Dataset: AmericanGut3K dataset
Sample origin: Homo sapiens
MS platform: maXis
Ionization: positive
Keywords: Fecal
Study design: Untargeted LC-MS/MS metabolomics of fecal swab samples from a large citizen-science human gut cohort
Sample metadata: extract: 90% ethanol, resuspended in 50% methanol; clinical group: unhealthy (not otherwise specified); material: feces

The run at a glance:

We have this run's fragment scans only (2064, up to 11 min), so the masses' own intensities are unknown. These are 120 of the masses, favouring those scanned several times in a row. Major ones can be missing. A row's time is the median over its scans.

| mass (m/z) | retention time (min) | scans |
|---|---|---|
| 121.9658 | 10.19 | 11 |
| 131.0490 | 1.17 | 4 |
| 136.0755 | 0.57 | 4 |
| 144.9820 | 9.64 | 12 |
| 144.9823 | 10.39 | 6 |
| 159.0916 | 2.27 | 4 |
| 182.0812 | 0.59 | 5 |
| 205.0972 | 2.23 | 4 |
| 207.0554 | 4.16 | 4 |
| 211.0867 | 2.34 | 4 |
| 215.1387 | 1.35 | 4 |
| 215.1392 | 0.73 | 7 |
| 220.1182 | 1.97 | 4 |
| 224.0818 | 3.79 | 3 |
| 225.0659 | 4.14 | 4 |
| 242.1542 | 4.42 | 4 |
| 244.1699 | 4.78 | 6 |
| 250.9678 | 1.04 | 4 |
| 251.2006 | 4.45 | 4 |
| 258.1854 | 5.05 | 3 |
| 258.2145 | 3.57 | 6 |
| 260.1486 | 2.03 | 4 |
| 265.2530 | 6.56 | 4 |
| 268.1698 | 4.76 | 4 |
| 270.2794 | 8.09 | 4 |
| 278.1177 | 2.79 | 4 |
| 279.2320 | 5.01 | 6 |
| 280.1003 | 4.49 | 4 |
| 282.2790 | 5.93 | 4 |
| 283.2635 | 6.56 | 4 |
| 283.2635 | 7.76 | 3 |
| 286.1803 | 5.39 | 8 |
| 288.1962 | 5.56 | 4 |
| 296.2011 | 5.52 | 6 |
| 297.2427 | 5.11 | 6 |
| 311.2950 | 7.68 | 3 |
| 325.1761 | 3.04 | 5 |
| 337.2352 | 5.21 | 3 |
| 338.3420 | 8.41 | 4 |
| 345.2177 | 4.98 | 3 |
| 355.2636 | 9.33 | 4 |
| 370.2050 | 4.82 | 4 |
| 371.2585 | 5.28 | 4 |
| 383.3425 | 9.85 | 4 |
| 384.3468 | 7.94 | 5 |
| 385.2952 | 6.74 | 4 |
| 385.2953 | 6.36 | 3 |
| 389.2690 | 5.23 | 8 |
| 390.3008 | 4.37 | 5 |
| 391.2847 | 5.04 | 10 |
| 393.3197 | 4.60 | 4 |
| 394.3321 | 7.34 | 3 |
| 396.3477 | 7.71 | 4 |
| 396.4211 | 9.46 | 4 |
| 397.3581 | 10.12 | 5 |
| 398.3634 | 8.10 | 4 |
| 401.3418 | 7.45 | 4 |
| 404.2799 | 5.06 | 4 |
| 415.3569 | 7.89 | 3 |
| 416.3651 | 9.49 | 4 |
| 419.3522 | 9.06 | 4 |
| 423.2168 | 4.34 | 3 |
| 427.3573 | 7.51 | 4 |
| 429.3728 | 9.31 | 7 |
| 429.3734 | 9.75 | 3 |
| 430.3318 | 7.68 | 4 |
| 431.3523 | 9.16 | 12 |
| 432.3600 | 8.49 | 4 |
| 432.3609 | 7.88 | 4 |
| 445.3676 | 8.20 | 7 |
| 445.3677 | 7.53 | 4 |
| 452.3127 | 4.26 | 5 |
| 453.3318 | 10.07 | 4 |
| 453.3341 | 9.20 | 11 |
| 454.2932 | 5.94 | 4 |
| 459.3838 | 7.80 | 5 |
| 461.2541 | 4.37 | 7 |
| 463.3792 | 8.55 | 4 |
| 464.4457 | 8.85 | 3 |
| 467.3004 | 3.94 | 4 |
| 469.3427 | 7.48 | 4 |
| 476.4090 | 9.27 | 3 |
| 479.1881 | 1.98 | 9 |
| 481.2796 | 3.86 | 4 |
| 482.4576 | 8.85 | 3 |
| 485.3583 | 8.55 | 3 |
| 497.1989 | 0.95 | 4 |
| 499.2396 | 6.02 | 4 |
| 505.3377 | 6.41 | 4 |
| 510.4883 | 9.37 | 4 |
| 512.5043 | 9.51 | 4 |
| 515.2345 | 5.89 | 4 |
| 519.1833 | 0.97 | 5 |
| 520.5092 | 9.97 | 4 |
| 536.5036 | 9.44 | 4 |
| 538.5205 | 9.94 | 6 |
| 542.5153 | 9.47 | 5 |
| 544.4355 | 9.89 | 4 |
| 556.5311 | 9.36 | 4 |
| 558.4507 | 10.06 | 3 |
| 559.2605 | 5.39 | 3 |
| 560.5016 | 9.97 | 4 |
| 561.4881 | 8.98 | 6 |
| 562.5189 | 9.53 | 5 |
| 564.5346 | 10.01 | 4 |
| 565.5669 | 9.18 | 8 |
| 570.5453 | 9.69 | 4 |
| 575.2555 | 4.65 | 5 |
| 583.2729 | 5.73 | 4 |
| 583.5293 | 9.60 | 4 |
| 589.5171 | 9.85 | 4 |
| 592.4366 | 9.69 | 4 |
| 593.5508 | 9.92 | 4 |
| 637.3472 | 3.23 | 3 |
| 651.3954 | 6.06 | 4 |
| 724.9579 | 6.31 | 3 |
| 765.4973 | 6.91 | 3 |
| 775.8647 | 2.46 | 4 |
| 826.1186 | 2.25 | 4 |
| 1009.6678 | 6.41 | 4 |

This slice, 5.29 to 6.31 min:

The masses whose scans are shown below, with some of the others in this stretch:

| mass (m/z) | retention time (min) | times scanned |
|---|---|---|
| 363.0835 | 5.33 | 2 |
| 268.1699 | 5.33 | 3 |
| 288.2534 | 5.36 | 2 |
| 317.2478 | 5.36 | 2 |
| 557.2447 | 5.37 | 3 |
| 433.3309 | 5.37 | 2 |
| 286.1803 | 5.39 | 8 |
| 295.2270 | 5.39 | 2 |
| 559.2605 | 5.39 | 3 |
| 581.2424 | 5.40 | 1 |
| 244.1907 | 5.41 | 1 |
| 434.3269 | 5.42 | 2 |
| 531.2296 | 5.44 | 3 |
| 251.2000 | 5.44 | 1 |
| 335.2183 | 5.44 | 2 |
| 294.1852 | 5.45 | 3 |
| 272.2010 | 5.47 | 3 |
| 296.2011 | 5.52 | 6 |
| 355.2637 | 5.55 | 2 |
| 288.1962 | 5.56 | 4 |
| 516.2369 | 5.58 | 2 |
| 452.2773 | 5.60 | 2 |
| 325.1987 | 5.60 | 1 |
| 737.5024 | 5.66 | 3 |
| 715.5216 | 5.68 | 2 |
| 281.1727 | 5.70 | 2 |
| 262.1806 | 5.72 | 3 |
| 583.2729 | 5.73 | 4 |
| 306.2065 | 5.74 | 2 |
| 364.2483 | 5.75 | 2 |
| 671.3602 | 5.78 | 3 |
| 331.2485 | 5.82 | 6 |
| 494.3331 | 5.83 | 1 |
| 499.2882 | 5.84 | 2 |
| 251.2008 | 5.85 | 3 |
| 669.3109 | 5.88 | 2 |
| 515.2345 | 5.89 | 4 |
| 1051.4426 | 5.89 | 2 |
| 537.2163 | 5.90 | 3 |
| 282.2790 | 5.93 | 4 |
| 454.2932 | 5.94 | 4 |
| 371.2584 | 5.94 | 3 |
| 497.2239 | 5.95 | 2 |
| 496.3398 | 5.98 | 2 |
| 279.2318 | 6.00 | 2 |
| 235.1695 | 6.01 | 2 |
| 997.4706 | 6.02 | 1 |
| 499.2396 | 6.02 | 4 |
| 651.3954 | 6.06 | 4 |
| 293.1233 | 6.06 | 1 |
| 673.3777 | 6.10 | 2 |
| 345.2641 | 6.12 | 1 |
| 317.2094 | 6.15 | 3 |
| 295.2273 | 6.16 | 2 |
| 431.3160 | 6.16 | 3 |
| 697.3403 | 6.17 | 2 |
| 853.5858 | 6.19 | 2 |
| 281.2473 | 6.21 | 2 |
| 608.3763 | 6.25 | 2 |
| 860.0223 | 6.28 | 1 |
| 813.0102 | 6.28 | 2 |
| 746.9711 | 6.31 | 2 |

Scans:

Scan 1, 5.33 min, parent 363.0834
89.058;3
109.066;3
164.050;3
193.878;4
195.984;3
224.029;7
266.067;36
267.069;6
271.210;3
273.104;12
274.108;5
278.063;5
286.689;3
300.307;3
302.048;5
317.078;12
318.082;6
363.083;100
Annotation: Best ion formula, uncertain: C17H19N2O3S2+. Estimated probability 0.55.
Peak formulas, by exact mass:
  224.029 C14H8OS+•
  266.067 C13H16NOS2+ loss of C4H3NO2
  278.063 C17H12NOS+
  317.078 C16H17N2OS2+ loss of CH2O2
  363.083 C17H19N2O3S2+ precursor

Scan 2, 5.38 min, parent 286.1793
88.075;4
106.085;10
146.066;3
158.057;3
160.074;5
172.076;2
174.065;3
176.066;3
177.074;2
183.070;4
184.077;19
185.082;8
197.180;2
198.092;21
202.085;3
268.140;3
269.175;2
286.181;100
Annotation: Not annotated.

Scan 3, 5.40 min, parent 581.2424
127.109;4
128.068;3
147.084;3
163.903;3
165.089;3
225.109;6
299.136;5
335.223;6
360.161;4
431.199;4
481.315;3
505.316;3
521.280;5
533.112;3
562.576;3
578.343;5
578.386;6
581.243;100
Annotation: The ion is C33H35FN2NaO5+. Another ion of the same compound would help confirm this.

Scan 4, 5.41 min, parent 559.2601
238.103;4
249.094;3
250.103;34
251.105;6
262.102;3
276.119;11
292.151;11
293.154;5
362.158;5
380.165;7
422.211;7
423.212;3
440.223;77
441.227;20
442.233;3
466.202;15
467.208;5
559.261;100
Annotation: Likely formula C33H35FN2O5 ([M+H]+, ion C33H36FN2O5+). Estimated probability 0.99. Likely class: Pyrroles.
Peak formulas, by exact mass:
  238.103 C16H13FN+
  250.103 C17H13FN+
  276.119 C19H15FN+
  559.261 C33H36FN2O5+ precursor

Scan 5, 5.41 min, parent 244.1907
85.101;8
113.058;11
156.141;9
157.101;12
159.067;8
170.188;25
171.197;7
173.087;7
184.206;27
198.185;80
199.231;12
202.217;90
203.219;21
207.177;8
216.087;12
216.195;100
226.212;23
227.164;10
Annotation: Precursor loses NH3 to 227.164, CO to 216.195, CH2O2 to 198.185. By mass alone: 85.101 C6H13+.

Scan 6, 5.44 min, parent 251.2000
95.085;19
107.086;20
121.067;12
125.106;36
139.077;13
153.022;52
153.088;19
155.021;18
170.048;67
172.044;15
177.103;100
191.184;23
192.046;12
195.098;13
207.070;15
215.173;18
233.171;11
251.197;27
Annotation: Best ion formula, uncertain: C16H27O2+. This scan alone may not settle the call. Much of the strong signal is not assigned to this ion.

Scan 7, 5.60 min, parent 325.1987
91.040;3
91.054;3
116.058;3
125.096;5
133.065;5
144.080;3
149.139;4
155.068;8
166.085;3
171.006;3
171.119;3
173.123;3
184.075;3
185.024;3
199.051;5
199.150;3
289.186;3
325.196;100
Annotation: By mass alone: 149.139 C5H17N4O+, 144.080 C10H10N+, 125.096 C8H13O+, 91.054 C7H7+. Possible markers: 91.054 (benzyl or tropylium).

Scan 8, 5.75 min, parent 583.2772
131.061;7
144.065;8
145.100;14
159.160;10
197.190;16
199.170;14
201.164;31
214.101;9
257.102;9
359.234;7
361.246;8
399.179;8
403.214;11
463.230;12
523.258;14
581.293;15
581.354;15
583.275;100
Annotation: Best ion formula, uncertain: C29H43O12+. This scan alone may not settle the call.

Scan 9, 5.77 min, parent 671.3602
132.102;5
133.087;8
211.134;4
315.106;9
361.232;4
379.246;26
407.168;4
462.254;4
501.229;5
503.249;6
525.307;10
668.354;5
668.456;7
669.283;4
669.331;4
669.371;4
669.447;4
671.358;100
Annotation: The ion is C32H56NaO13+. Another ion of the same compound would help confirm this.

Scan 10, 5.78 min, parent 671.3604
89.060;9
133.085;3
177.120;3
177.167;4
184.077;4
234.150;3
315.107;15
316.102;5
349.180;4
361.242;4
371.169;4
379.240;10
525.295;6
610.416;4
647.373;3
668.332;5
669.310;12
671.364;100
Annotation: The ion is C32H56NaO13+. Another ion of the same compound would help confirm this.

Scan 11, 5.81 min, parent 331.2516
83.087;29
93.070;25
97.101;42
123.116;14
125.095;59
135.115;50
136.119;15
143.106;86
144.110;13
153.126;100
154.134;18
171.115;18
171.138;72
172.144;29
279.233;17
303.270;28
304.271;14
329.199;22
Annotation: By mass alone: 154.134 C8H16N3+, 123.116 C9H15+, 97.101 C7H13+, 93.070 C7H9+.

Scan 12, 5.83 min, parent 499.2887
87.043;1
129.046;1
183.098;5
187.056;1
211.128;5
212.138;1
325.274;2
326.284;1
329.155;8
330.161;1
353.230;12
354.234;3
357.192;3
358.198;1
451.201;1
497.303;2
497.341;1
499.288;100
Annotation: Best ion formula, uncertain: C24H44NaO9+. This scan alone may not settle the call.

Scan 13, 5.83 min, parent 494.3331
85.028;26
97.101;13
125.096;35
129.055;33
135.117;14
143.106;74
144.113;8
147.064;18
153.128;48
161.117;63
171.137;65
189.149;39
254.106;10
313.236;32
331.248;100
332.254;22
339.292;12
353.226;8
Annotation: [M+NH4]+ of C24H44O9; a weak lead is CCCCCCCCCC(CC(=O)O)OC(=O)CC(CCC)OC1OC(C)C(O)C(O)C1O or something close to it. Estimated probability 0.52. Likely class: Fatty Acyls.
Peak formulas, by exact mass:
  85.028 C4H5O2+
  97.101 C7H13+
  125.096 C8H13O+
  129.055 C6H9O3+
  135.117 C10H15+
  143.106 C8H15O2+
  147.064 C6H11O4+
  161.117 C8H17O3+
  171.137 C10H19O2+
  189.149 C10H21O3+
  313.236 C18H33O4+
  331.248 C18H35O5+

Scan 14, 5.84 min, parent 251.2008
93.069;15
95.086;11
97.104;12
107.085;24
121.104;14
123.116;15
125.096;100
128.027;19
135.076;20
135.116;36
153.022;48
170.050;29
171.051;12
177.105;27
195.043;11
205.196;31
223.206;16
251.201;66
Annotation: The ion is C16H27O2+. Estimated probability 0.99.
Peak formulas, by exact mass:
  93.069 C7H9+
  95.086 C7H11+
  107.085 C8H11+
  123.116 C9H15+
  125.096 C8H13O+
  135.116 C10H15+
  205.196 C15H25+ loss of CH2O2
  223.206 C15H27O+ loss of CO
  251.201 C16H27O2+ precursor
Chance of each structure for C16H26O2 [M+H]+:
  Sclareolide, CC1(C)CCCC2(C)C1CCC1(C)OC(=O)CC12, p=0.11
  C=CC1(C)CCC(C)(C(C)C(=O)CC=C(C)C)O1, p=0.06
  caryophyllene formate, CC12CCCC(OC=O)(C1)C1CC(C)(C)C1CC2, p=0.05
  none of these, p=0.78

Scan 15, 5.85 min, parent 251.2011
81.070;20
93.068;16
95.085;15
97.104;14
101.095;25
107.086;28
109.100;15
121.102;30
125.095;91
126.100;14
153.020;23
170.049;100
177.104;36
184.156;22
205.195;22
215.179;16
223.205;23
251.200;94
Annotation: Best ion formula, uncertain: C16H27O2+.

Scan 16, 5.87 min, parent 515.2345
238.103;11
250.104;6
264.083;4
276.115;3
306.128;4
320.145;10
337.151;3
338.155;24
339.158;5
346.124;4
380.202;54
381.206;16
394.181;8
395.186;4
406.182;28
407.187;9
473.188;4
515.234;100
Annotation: Likely formula C31H31FN2O4 ([M+H]+, ion C31H32FN2O4+). Estimated probability 0.82.
Peak formulas, by exact mass:
  238.103 C16H13FN+
  320.145 C21H19FNO+
  346.124 C22H17FNO2+
  380.202 C24H27FNO2+
  394.181 C24H25FNO3+
  406.182 C25H25FNO3+
  515.234 C31H32FN2O4+ precursor
Chance of each structure for C31H31FN2O4 [M+H]+:
  CC(C)c1c(C(=O)Nc2ccc(O)cc2)c(-c2ccccc2)c(-c2ccc(F)cc2)n1CCCCC(=O)O (in silico), p=0.16
  none of these, p=0.84

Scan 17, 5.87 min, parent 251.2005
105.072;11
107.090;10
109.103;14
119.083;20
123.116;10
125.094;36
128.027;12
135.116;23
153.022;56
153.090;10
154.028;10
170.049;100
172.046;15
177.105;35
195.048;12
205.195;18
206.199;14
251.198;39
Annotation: Best ion formula, uncertain: C16H27O2+. Much of the strong signal is not assigned to this ion.

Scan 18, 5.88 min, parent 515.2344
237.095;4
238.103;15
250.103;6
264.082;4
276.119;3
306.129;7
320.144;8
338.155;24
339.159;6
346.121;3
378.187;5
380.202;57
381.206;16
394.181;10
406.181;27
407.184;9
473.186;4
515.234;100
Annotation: Likely formula C31H31FN2O4 ([M+H]+, ion C31H32FN2O4+). Estimated probability 0.82.
Peak formulas, by exact mass:
  238.103 C16H13FN+
  250.103 C17H13FN+
  264.082 C17H11FNO+
  276.119 C19H15FN+
  306.129 C20H17FNO+
  338.155 C21H21FNO2+
  378.187 C24H25FNO2+
  380.202 C24H27FNO2+
  394.181 C24H25FNO3+
  473.186 C28H26FN2O4+ loss of C3H6
  515.234 C31H32FN2O4+ precursor
Chance of each structure for C31H31FN2O4 [M+H]+:
  CC(C)c1c(C(=O)Nc2ccc(O)cc2)c(-c2ccccc2)c(-c2ccc(F)cc2)n1CCCCC(=O)O (in silico), p=0.16
  none of these, p=0.84

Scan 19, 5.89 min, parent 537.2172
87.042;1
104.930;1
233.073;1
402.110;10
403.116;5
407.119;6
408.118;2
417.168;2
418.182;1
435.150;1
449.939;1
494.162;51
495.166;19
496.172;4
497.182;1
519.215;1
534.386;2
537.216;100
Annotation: Elutes with scan 16, and the two masses fit one molecule, C31H31FN2O4, as [M+H]+ there and [M+Na]+ here. The ion is then C31H31FN2NaO4+.
Peak formulas, by exact mass:
  494.162 C28H24FN2NaO4+•
  537.216 C31H31FN2NaO4+ precursor

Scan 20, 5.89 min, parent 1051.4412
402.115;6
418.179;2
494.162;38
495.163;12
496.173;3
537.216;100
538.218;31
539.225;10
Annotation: Appears at about the same time as scan 16, and together they fit one molecule, C31H31FN2O4, as [M+H]+ there and [2M+Na]+ here. So this ion is probably C62H62F2N4NaO8+.

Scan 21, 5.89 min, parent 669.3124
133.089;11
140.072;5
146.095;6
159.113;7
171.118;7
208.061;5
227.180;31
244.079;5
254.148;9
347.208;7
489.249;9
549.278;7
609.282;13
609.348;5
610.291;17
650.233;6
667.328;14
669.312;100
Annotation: Best ion formula, uncertain: C31H50NaO14+. This scan alone may not settle the call.

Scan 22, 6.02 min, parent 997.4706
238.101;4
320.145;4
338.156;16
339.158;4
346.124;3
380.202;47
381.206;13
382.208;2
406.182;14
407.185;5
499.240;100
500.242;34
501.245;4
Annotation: Likely formula C31H31FN2O3 ([2M+H]+, ion C62H63F2N4O6+). Another ion of the same compound would help confirm this. Estimated probability 0.71.
Peak formulas, by exact mass:
  338.156 C18H22F2NO3+

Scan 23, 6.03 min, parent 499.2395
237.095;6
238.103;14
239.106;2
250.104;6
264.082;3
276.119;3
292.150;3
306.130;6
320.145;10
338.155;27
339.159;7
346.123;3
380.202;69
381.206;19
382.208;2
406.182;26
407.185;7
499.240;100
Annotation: Elutes with scan 22, and the two masses fit one molecule, C31H31FN2O3, as [2M+H]+ there and [M+H]+ here. [M+H]+ of C31H31FN2O3, probably CC(C)c1c(C(=O)Nc2ccccc2)c(-c2ccccc2)c(-c2ccc(F)cc2)n1CCCCC(=O)O. Estimated probability 0.74. Likely class: Pyrroles.
Peak formulas, by exact mass:
  238.103 C16H13FN+
  264.082 C17H11FNO+
  320.145 C21H19FNO+
  338.155 C21H21FNO2+
  346.123 C22H17FNO2+
  380.202 C24H27FNO2+
  406.182 C25H25FNO3+ loss of C6H7N
  499.240 C31H32FN2O3+ precursor
Chance of each structure for C31H31FN2O3 [M+H]+:
  CC(C)c1c(C(=O)Nc2ccccc2)c(-c2ccccc2)c(-c2ccc(F)cc2)n1CCCCC(=O)O, p=0.74
  none of these, p=0.26

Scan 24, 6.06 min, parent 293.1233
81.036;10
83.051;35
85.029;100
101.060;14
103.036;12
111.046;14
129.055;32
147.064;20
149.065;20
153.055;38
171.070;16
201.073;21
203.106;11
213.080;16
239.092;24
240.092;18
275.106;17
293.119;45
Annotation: Best ion formula, uncertain: C12H21O8+.

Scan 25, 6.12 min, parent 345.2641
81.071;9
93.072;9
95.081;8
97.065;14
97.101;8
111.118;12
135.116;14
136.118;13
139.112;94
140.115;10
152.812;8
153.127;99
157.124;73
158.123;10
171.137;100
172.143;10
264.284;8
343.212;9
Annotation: Likely formula C19H36O5 ([M+H]+, ion C19H37O5+). Estimated probability 0.81.
Peak formulas, by exact mass:
  81.071 C6H9+
  97.065 C6H9O+
  97.101 C7H13+
  111.118 C8H15+
  139.112 C9H15O+
  153.127 C10H17O+
  171.137 C10H19O2+

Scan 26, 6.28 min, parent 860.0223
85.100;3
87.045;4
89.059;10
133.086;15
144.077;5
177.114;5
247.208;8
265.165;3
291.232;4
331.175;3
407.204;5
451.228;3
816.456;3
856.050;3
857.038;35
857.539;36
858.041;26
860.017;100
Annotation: By mass alone: 144.077 C5H10N3O2+, 133.086 C6H13O3+, 89.059 C4H9O2+. Possible markers: 133.086 (polyethylene glycol unit), 89.059 (polyethylene glycol unit).

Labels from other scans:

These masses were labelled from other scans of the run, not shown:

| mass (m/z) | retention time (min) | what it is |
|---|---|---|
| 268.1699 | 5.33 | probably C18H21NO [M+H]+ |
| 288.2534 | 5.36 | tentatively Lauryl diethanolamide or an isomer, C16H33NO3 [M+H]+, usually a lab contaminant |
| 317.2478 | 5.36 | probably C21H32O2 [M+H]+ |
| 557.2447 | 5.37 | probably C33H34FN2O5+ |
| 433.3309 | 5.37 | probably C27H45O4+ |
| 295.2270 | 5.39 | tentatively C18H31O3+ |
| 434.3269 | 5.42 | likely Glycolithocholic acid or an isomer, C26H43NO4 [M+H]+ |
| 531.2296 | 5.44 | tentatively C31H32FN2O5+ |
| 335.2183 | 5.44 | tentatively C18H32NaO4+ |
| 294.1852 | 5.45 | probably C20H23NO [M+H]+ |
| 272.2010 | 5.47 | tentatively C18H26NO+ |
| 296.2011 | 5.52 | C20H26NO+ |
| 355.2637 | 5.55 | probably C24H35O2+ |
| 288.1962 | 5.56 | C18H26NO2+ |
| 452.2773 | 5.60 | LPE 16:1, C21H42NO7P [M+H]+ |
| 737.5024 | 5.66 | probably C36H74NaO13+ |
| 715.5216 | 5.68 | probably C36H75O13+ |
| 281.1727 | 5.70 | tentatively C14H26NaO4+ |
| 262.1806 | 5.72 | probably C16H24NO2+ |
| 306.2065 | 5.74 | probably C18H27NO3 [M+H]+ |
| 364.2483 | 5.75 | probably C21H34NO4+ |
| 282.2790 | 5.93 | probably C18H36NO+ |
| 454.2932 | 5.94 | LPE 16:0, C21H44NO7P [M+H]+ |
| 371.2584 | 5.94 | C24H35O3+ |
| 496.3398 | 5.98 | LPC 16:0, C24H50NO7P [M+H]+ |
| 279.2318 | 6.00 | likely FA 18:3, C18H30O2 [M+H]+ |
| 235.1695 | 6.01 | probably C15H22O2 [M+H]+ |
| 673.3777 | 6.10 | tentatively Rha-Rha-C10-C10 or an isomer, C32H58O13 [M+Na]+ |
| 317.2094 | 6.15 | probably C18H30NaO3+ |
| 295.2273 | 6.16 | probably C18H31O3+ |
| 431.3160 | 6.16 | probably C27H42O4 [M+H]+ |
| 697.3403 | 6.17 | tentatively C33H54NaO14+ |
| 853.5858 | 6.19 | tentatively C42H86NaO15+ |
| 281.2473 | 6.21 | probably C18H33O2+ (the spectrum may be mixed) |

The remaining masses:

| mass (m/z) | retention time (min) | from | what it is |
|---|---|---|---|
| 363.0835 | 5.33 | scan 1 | tentatively C17H19N2O3S2+ |
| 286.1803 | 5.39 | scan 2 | unlabelled |
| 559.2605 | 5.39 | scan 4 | probably C33H35FN2O5 [M+H]+ |
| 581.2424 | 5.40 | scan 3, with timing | probably [M+Na]+ of the molecule that gives 559.2605 (C33H35FN2O5) |
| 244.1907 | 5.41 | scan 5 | unlabelled |
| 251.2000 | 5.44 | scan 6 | tentatively C16H27O2+ (the spectrum may be mixed) |
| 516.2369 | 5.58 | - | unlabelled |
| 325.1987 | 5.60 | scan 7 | unlabelled |
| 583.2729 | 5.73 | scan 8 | tentatively C29H43O12+ |
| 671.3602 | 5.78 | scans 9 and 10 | probably C32H56NaO13+ |
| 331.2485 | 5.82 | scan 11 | unlabelled |
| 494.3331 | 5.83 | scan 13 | tentatively CCCCCCCCCC(CC(=O)O)OC(=O)CC(CCC)OC1OC(C)C(O)C(O)C1O or an isomer, C24H44O9 [M+NH4]+ |
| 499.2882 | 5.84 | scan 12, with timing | probably [M+Na]+ of the molecule that gives 494.3331 (C24H44O9) |
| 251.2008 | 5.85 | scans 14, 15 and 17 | C16H27O2+ |
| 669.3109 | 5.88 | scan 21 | tentatively C31H50NaO14+ |
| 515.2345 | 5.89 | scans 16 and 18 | probably C31H31FN2O4 [M+H]+ |
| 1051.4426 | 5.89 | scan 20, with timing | probably [2M+Na]+ of the molecule that gives 515.2345 (C31H31FN2O4) |
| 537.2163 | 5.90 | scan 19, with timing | probably [M+Na]+ of the molecule that gives 515.2345 (C31H31FN2O4) |
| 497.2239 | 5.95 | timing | probably [M+H-H2O]+ of the molecule that gives 515.2345 (C31H31FN2O4) |
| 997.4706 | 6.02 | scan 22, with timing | probably [2M+H]+ of the molecule that gives 499.2396 (C31H31FN2O3) |
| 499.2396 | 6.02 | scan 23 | likely CC(C)c1c(C(=O)Nc2ccccc2)c(-c2ccccc2)c(-c2ccc(F)cc2)n1CCCCC(=O)O, C31H31FN2O3 [M+H]+ |
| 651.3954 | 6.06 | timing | probably [M+H]+ of the molecule that gives 673.3777 (tentatively Rha-Rha-C10-C10 or an isomer) |
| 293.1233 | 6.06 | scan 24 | tentatively C12H21O8+ |
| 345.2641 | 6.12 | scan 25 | probably C19H36O5 [M+H]+ |
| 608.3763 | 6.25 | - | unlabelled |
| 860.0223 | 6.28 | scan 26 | unlabelled |
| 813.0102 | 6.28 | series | likely a PEG-type polymer or detergent, in a series 44.026 Da apart in neutral mass |
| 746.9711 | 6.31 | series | likely a PEG-type polymer or detergent, in a series 44.026 Da apart in neutral mass |

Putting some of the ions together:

- At 5.39 min, 2 masses probably come from one molecule, C33H35FN2O5: 559.2605 [M+H]+ and 581.2424 [M+Na]+.
- At 5.83 min, 2 masses probably come from one molecule, tentatively CCCCCCCCCC(CC(=O)O)OC(=O)CC(CCC)OC1OC(C)C(O)C(O)C1O or an isomer (C24H44O9): 494.3331 [M+NH4]+ and 499.2882 [M+Na]+.
- At 5.89 min, 4 masses probably come from one molecule, C31H31FN2O4: 515.2345 [M+H]+, 537.2163 [M+Na]+, 497.2239 [M+H-H2O]+ and 1051.4426 [2M+Na]+.
- At 6.02 min, 2 masses probably come from one molecule, likely CC(C)c1c(C(=O)Nc2ccccc2)c(-c2ccccc2)c(-c2ccc(F)cc2)n1CCCCC(=O)O (C31H31FN2O3): 499.2396 [M+H]+ and 997.4706 [2M+H]+.
- At 6.10 min, 2 masses probably come from one molecule, tentatively Rha-Rha-C10-C10 or an isomer (C32H58O13): 673.3777 [M+Na]+ and 651.3954 [M+H]+.